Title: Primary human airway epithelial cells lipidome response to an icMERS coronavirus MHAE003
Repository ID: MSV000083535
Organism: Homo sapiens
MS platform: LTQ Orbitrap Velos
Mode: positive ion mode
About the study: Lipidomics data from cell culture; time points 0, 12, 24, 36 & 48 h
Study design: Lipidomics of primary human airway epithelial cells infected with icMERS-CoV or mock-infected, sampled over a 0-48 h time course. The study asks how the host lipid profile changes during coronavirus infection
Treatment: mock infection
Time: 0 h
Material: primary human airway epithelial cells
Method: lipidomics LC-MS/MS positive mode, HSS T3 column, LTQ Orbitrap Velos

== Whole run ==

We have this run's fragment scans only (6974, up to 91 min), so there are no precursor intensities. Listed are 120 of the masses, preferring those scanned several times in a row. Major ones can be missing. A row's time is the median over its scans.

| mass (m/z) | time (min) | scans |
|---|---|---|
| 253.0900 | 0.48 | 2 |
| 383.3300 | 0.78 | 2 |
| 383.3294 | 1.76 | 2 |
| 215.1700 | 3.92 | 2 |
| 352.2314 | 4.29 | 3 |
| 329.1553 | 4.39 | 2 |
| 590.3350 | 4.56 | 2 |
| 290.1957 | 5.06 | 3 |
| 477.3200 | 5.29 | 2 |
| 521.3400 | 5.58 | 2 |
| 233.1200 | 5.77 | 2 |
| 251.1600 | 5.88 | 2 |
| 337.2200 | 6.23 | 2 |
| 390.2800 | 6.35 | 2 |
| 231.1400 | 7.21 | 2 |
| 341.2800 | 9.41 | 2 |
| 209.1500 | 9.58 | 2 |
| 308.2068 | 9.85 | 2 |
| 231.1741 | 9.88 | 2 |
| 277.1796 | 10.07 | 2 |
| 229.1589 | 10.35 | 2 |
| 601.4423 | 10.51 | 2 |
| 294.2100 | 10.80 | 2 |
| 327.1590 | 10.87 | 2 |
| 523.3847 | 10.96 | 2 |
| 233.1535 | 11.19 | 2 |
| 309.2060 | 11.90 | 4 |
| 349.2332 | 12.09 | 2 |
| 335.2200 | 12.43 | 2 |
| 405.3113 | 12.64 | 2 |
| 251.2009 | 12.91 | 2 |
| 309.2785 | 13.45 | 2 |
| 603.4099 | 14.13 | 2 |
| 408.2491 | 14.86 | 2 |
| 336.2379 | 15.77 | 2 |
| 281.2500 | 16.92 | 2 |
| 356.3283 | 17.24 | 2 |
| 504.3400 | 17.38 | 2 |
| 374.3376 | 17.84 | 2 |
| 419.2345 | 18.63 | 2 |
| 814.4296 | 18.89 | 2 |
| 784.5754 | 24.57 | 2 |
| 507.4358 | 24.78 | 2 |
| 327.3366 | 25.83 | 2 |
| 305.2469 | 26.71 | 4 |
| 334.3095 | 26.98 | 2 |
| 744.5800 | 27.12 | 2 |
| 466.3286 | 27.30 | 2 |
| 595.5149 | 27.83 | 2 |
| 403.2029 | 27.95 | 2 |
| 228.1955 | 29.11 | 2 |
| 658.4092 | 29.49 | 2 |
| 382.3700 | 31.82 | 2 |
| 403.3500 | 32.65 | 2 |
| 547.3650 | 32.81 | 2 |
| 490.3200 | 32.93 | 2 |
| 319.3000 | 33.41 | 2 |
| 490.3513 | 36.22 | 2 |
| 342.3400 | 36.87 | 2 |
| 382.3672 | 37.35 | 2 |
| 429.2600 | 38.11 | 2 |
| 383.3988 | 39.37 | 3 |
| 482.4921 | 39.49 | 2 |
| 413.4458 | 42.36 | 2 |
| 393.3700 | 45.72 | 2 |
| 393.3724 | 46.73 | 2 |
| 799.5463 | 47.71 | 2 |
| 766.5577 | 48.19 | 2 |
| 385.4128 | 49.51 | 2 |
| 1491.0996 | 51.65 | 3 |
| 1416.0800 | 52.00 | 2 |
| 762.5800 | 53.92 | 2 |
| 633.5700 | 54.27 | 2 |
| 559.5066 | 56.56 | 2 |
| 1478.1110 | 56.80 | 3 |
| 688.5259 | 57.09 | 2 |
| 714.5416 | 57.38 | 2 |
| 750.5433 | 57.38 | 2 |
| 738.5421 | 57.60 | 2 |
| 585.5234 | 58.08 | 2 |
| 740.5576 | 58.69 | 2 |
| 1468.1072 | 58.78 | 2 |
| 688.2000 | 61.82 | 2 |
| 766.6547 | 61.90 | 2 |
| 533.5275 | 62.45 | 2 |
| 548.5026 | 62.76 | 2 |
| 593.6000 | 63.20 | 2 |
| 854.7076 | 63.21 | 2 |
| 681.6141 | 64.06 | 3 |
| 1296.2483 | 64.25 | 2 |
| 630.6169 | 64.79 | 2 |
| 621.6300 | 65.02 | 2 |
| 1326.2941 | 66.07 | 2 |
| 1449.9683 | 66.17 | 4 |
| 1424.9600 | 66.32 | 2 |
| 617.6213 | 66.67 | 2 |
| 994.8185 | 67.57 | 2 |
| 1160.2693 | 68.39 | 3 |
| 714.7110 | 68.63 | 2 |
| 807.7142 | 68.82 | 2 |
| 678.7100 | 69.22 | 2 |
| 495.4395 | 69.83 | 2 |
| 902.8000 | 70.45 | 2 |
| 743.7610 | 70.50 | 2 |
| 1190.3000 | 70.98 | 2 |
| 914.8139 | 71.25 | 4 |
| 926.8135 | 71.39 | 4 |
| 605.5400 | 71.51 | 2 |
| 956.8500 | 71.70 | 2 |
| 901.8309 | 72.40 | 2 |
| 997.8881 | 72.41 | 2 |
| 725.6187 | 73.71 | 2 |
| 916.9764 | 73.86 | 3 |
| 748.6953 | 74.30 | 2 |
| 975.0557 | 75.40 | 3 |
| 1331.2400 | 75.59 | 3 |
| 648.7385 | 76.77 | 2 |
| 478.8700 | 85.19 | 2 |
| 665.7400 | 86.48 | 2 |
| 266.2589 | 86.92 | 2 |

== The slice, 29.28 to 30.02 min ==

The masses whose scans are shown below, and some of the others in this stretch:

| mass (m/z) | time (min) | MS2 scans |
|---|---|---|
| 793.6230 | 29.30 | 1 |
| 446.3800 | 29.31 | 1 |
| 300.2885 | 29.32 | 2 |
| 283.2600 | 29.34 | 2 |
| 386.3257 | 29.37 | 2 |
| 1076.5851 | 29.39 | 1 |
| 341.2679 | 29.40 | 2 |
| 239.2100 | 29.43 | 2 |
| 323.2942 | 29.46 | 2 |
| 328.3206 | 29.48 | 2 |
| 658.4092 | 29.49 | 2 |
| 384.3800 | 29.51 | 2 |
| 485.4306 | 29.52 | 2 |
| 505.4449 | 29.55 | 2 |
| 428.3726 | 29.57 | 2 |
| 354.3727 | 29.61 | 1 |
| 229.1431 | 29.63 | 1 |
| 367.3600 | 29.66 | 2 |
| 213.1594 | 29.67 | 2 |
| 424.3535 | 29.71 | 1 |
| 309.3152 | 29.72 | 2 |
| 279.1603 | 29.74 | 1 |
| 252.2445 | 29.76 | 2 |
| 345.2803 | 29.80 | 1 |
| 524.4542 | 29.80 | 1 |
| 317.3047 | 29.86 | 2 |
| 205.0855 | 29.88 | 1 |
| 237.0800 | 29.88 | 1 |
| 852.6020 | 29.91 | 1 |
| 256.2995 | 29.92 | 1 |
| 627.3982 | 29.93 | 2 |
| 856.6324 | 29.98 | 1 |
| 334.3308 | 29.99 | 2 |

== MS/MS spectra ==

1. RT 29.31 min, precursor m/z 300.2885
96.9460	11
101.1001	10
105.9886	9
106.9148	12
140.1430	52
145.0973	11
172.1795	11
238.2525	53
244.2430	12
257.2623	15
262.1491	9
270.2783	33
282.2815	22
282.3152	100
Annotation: Tentative composition C18H38NO2+.

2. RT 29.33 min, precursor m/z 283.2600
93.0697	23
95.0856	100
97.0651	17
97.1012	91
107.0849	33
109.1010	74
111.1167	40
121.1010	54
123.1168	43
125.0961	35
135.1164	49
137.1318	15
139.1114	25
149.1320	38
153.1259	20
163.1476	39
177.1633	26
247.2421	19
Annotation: Ion C18H35O2+, likely [M+H]+ of C18H34O2; structure open. Confidence 0.90.
Peak formulas, by exact mass: 247.2421: C18H31+ | 149.1320: C11H17+ | 139.1114: C9H15O+ | 137.1318: C10H17+ | 135.1164: C10H15+ | 125.0961: C8H13O+ | 123.1168: C9H15+ | 121.1010: C9H13+ | 111.1167: C8H15+ | 109.1010: C8H13+ | 107.0849: C8H11+ | 97.1012: C7H13+ | 97.0651: C6H9O+ | 95.0856: C7H11+ | 93.0697: C7H9+

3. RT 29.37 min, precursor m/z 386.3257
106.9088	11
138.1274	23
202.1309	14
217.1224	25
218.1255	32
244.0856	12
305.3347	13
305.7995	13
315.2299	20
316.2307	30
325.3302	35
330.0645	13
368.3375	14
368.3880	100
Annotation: Tentative composition C22H44NO4+. A better scan would help confirm this.

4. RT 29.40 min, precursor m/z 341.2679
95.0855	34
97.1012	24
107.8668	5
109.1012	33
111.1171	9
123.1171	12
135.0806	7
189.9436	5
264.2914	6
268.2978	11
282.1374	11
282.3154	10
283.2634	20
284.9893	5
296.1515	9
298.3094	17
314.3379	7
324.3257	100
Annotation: Tentative composition C20H37O4+. This spectrum alone may not be enough to confirm it.

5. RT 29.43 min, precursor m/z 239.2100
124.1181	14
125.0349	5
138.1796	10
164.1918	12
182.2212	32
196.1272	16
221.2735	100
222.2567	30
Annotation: Ion formula C14H27N2O+; adduct and structure open. A better scan would help confirm this. Much of the strong signal is not assigned to this ion.

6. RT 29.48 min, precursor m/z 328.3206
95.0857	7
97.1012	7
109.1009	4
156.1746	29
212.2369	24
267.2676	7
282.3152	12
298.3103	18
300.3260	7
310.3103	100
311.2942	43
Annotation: Tentatively NAE 18:0, CCCCCCCCCCCCCCCCCC(=O)NCCO or a related isomer (C20H41NO2, [M+H]+). Confidence 0.60. Class: Organonitrogen compounds.
Peak formulas, by exact mass: 311.2942: C20H39O2+ | 310.3103: C20H40NO+ | 300.3260: C19H42NO+ | 298.3103: C19H40NO+ | 282.3152: C19H40N+ | 267.2676: C18H35O+ | 212.2369: C14H30N+ | 156.1746: C10H22N+ | 109.1009: C8H13+ | 97.1012: C7H13+ | 95.0857: C7H11+

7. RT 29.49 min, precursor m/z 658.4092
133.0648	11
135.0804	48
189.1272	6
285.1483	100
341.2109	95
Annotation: Ion C41H56NO6+, likely [M+NH4]+ of C41H52O6; structure open. Confidence 0.87.
Peak formulas, by exact mass: 341.2109: C22H29O3+ | 285.1483: C18H21O3+ | 189.1272: C13H17O+ | 135.0804: C9H11O+ | 133.0648: C9H9O+
Structure candidates for C41H52O6 [M+NH4]+, most likely first: CC(C)(C)c1ccc(OCC(O)COc2ccc(C(C)(C)c3ccc(OCC(O)COc4ccc(C(C)(C)C)cc4)cc3)cc2)cc1 (in silico) 22% | none of these 78%

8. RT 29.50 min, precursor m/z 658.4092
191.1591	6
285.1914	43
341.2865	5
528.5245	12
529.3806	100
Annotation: Ion C41H56NO6+, likely [M+NH4]+ of C41H52O6; structure open. A better scan would help confirm this. Confidence 0.81.
Peak formulas, by exact mass: 529.3806: C40H49+
Structure candidates for C41H52O6 [M+NH4]+, most likely first: CC(C)(C)c1ccc(OCC(O)COc2ccc(C(C)(C)c3ccc(OCC(O)COc4ccc(C(C)(C)C)cc4)cc3)cc2)cc1 (in silico) 18% | none of these 82%

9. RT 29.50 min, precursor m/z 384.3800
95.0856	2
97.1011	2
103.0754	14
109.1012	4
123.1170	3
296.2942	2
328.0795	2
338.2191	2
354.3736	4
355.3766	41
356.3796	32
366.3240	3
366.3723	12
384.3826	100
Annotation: Tentative composition C24H50NO2+.

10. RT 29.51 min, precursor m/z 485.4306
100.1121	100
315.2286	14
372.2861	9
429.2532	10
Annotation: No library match. Formula candidates: C28H57N2O4+ 0.70. The first would be C28H56N2O4 as [M+H]+. Assuming C28H57N2O4+: assigned ions: 315.2286 C16H31N2O4+, 100.1121 C6H14N+.

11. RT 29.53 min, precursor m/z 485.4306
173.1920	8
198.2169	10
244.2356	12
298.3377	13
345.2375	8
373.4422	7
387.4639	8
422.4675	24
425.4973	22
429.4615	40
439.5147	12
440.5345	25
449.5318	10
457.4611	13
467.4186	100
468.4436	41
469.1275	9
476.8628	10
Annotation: Tentative composition C28H57N2O4+.

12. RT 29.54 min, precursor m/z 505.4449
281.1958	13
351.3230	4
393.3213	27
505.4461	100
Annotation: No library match. Formula candidates: C29H61O6+ 0.53. The first would be C29H60O6 as [M+H]+. Assuming C29H61O6+: assigned product ions: 393.3213 C21H45O6+, 281.1958 C13H29O6+.

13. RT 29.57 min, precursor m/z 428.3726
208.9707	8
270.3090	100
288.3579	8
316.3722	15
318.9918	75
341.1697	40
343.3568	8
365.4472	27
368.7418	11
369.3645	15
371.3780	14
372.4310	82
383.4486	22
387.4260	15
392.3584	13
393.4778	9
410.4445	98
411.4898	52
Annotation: Tentative composition C25H50NO4+. Much of the strong signal is not assigned to this ion.

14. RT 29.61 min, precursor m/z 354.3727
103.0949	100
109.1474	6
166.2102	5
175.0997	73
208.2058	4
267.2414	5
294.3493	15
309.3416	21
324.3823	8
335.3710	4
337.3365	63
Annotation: Tentative composition C23H48NO+. A better scan would help confirm this.

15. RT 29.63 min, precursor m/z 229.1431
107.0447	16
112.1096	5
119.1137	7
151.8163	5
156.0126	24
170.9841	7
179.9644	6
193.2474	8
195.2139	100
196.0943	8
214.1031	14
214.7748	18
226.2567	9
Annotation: Tentative composition C12H21O4+. A better scan would help confirm this. Much of the strong signal is not assigned to this ion.

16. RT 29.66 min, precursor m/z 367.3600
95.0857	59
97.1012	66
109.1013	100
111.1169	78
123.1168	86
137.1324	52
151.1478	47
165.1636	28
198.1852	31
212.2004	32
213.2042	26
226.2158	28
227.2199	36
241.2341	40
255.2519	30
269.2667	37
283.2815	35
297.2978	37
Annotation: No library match. Formula: undetermined. By mass alone: 165.1636 C12H21+, 151.1478 C11H19+, 137.1324 C10H17+, 123.1168 C9H15+, 111.1169 C8H15+, 109.1013 C8H13+, 97.1012 C7H13+, 95.0857 C7H11+.

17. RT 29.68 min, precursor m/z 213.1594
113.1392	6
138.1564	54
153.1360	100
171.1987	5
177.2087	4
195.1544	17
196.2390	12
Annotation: Tentative composition C11H21N2O2+. Much of the strong signal is not assigned to this ion.

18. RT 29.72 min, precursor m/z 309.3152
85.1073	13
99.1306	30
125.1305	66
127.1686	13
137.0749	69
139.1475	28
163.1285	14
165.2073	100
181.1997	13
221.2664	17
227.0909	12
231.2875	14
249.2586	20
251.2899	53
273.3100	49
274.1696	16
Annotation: Ion formula C21H41O+; adduct and structure open. A better scan would help confirm this. Much of the strong signal is not assigned to this ion.

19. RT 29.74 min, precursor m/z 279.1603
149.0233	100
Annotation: Tentatively Dibutyl phthalate, CCCCOC(=O)c1ccccc1C(=O)OCCCC or a related isomer (C16H22O4, [M+H]+). Confidence 0.52. Class: Benzene and substituted derivatives.
Peak formulas, by exact mass: 149.0233: C8H5O3+

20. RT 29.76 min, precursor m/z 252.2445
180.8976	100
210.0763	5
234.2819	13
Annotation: Ion formula C15H30N3+; adduct and structure open. A better scan would help confirm this. Much of the strong signal is not assigned to this ion.

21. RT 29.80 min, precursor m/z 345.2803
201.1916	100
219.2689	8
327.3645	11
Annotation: Tentative composition C23H37O2+. A better scan would help confirm this.

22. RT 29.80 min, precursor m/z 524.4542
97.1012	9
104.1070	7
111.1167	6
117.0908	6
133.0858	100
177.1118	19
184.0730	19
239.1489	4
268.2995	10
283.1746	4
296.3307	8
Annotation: Tentatively CCCCCCCCCCCCCCCCOCCOCCOCCOCCOCCOCCO or a related isomer (C28H58O7, [M+NH4]+). Confidence 0.52. Class: Organooxygen compounds.
Peak formulas, by exact mass: 283.1746: C12H27O7+ | 268.2995: C18H38N+ | 239.1489: C10H23O6+ | 117.0908: C6H13O2+ | 111.1167: C8H15+ | 97.1012: C7H13+
Structure candidates for C28H58O7 [M+NH4]+, most likely first: CCCCCCCCCCCCCCCCOCCOCCOCCOCCOCCOCCO 28% | none of these 72%

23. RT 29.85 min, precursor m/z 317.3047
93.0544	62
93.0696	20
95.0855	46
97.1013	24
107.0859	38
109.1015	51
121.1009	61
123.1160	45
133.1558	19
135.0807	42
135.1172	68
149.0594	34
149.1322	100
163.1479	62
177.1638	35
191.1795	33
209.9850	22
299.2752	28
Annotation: Tentative composition C19H41O3+. A better scan would help confirm this. Confidence 0.84.
Peak formulas, by exact mass: 163.1479: C12H19+ | 149.1322: C11H17+ | 135.1172: C10H15+ | 123.1160: C9H15+ | 121.1009: C9H13+ | 109.1015: C8H13+ | 107.0859: C8H11+ | 97.1013: C7H13+ | 95.0855: C7H11+ | 93.0696: C7H9+ | 93.0544: C3H9O3+

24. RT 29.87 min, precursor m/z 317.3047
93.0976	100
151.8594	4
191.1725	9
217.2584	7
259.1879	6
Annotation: Tentative composition C19H41O3+. A better scan would help confirm this. Much of the strong signal is not assigned to this ion.

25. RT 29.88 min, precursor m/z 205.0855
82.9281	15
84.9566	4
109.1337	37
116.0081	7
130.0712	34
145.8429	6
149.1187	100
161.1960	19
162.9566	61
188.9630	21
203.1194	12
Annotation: Ion formula C12H13O3+; adduct and structure open. A better scan would help confirm this. Much of the strong signal is not assigned to this ion.

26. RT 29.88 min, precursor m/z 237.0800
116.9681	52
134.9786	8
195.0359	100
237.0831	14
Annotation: Likely inorganic or metal-containing ion. Confidence 0.93.

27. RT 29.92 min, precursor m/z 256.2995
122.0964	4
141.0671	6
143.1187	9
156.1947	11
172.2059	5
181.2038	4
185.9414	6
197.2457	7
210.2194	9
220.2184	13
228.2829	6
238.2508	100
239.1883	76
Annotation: Ion formula C17H38N+; adduct and structure open. A better scan would help confirm this. Much of the strong signal is not assigned to this ion.

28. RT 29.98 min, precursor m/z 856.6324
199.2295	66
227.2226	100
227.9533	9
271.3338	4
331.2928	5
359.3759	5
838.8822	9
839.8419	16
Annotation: Tentative composition C44H90NO14+. A better scan would help confirm this.

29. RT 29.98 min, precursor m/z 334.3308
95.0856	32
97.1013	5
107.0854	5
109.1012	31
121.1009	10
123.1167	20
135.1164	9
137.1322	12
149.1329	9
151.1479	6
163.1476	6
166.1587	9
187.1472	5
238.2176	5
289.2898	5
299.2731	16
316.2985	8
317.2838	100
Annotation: Tentative composition C19H44NO3+. Another ion of the same compound would help confirm this.

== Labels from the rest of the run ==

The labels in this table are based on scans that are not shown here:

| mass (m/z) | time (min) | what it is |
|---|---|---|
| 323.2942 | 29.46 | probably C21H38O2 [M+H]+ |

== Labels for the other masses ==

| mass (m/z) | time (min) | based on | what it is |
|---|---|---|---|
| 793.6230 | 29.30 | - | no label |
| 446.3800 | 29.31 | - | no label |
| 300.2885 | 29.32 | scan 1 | tentatively C18H38NO2+ |
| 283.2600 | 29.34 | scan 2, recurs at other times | probably C18H34O2 [M+H]+ (perhaps background, or a peak's tail) |
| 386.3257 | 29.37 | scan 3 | tentatively C22H44NO4+ |
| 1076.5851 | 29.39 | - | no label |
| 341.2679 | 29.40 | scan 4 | tentatively C20H37O4+ |
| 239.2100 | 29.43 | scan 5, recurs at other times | probably C14H27N2O+ (the spectrum may be mixed) (perhaps background, or a peak's tail) |
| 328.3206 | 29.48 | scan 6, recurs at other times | tentatively NAE 18:0 or an isomer, C20H41NO2 [M+H]+ (perhaps background, or a peak's tail) |
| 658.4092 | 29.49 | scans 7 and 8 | probably C41H52O6 [M+NH4]+ |
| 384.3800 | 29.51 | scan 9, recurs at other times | tentatively C24H50NO2+ (perhaps background, or a peak's tail) |
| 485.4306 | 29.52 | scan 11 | tentatively C28H57N2O4+ |
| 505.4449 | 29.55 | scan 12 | no label |
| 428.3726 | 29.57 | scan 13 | tentatively C25H50NO4+ (the spectrum may be mixed) |
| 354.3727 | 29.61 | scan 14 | tentatively C23H48NO+ |
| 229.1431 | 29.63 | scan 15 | tentatively C12H21O4+ (the spectrum may be mixed) |
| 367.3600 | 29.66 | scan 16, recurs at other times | no label (perhaps background, or a peak's tail) |
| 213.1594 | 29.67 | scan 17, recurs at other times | tentatively C11H21N2O2+ (the spectrum may be mixed) (perhaps background, or a peak's tail) |
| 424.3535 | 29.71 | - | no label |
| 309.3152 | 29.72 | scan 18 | probably C21H41O+ (the spectrum may be mixed) |
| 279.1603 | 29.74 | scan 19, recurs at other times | tentatively Dibutyl phthalate or an isomer, C16H22O4 [M+H]+, usually a lab contaminant (perhaps background, or a peak's tail) |
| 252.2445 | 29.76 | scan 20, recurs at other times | probably C15H30N3+ (the spectrum may be mixed) (perhaps background, or a peak's tail) |
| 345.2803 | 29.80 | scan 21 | tentatively C23H37O2+ |
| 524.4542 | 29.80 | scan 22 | tentatively CCCCCCCCCCCCCCCCOCCOCCOCCOCCOCCOCCO or an isomer, C28H58O7 [M+NH4]+, usually a lab contaminant |
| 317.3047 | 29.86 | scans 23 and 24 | tentatively C19H41O3+ |
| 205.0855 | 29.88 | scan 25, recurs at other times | probably C12H13O3+ (the spectrum may be mixed) (perhaps background, or a peak's tail) |
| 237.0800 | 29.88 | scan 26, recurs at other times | probably an inorganic or metal-containing ion (perhaps background, or a peak's tail) |
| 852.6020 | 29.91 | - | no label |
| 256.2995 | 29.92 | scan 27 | probably C17H38N+ (the spectrum may be mixed) |
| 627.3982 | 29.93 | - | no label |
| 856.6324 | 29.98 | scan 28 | tentatively C44H90NO14+ |
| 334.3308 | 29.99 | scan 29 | tentatively C19H44NO3+ |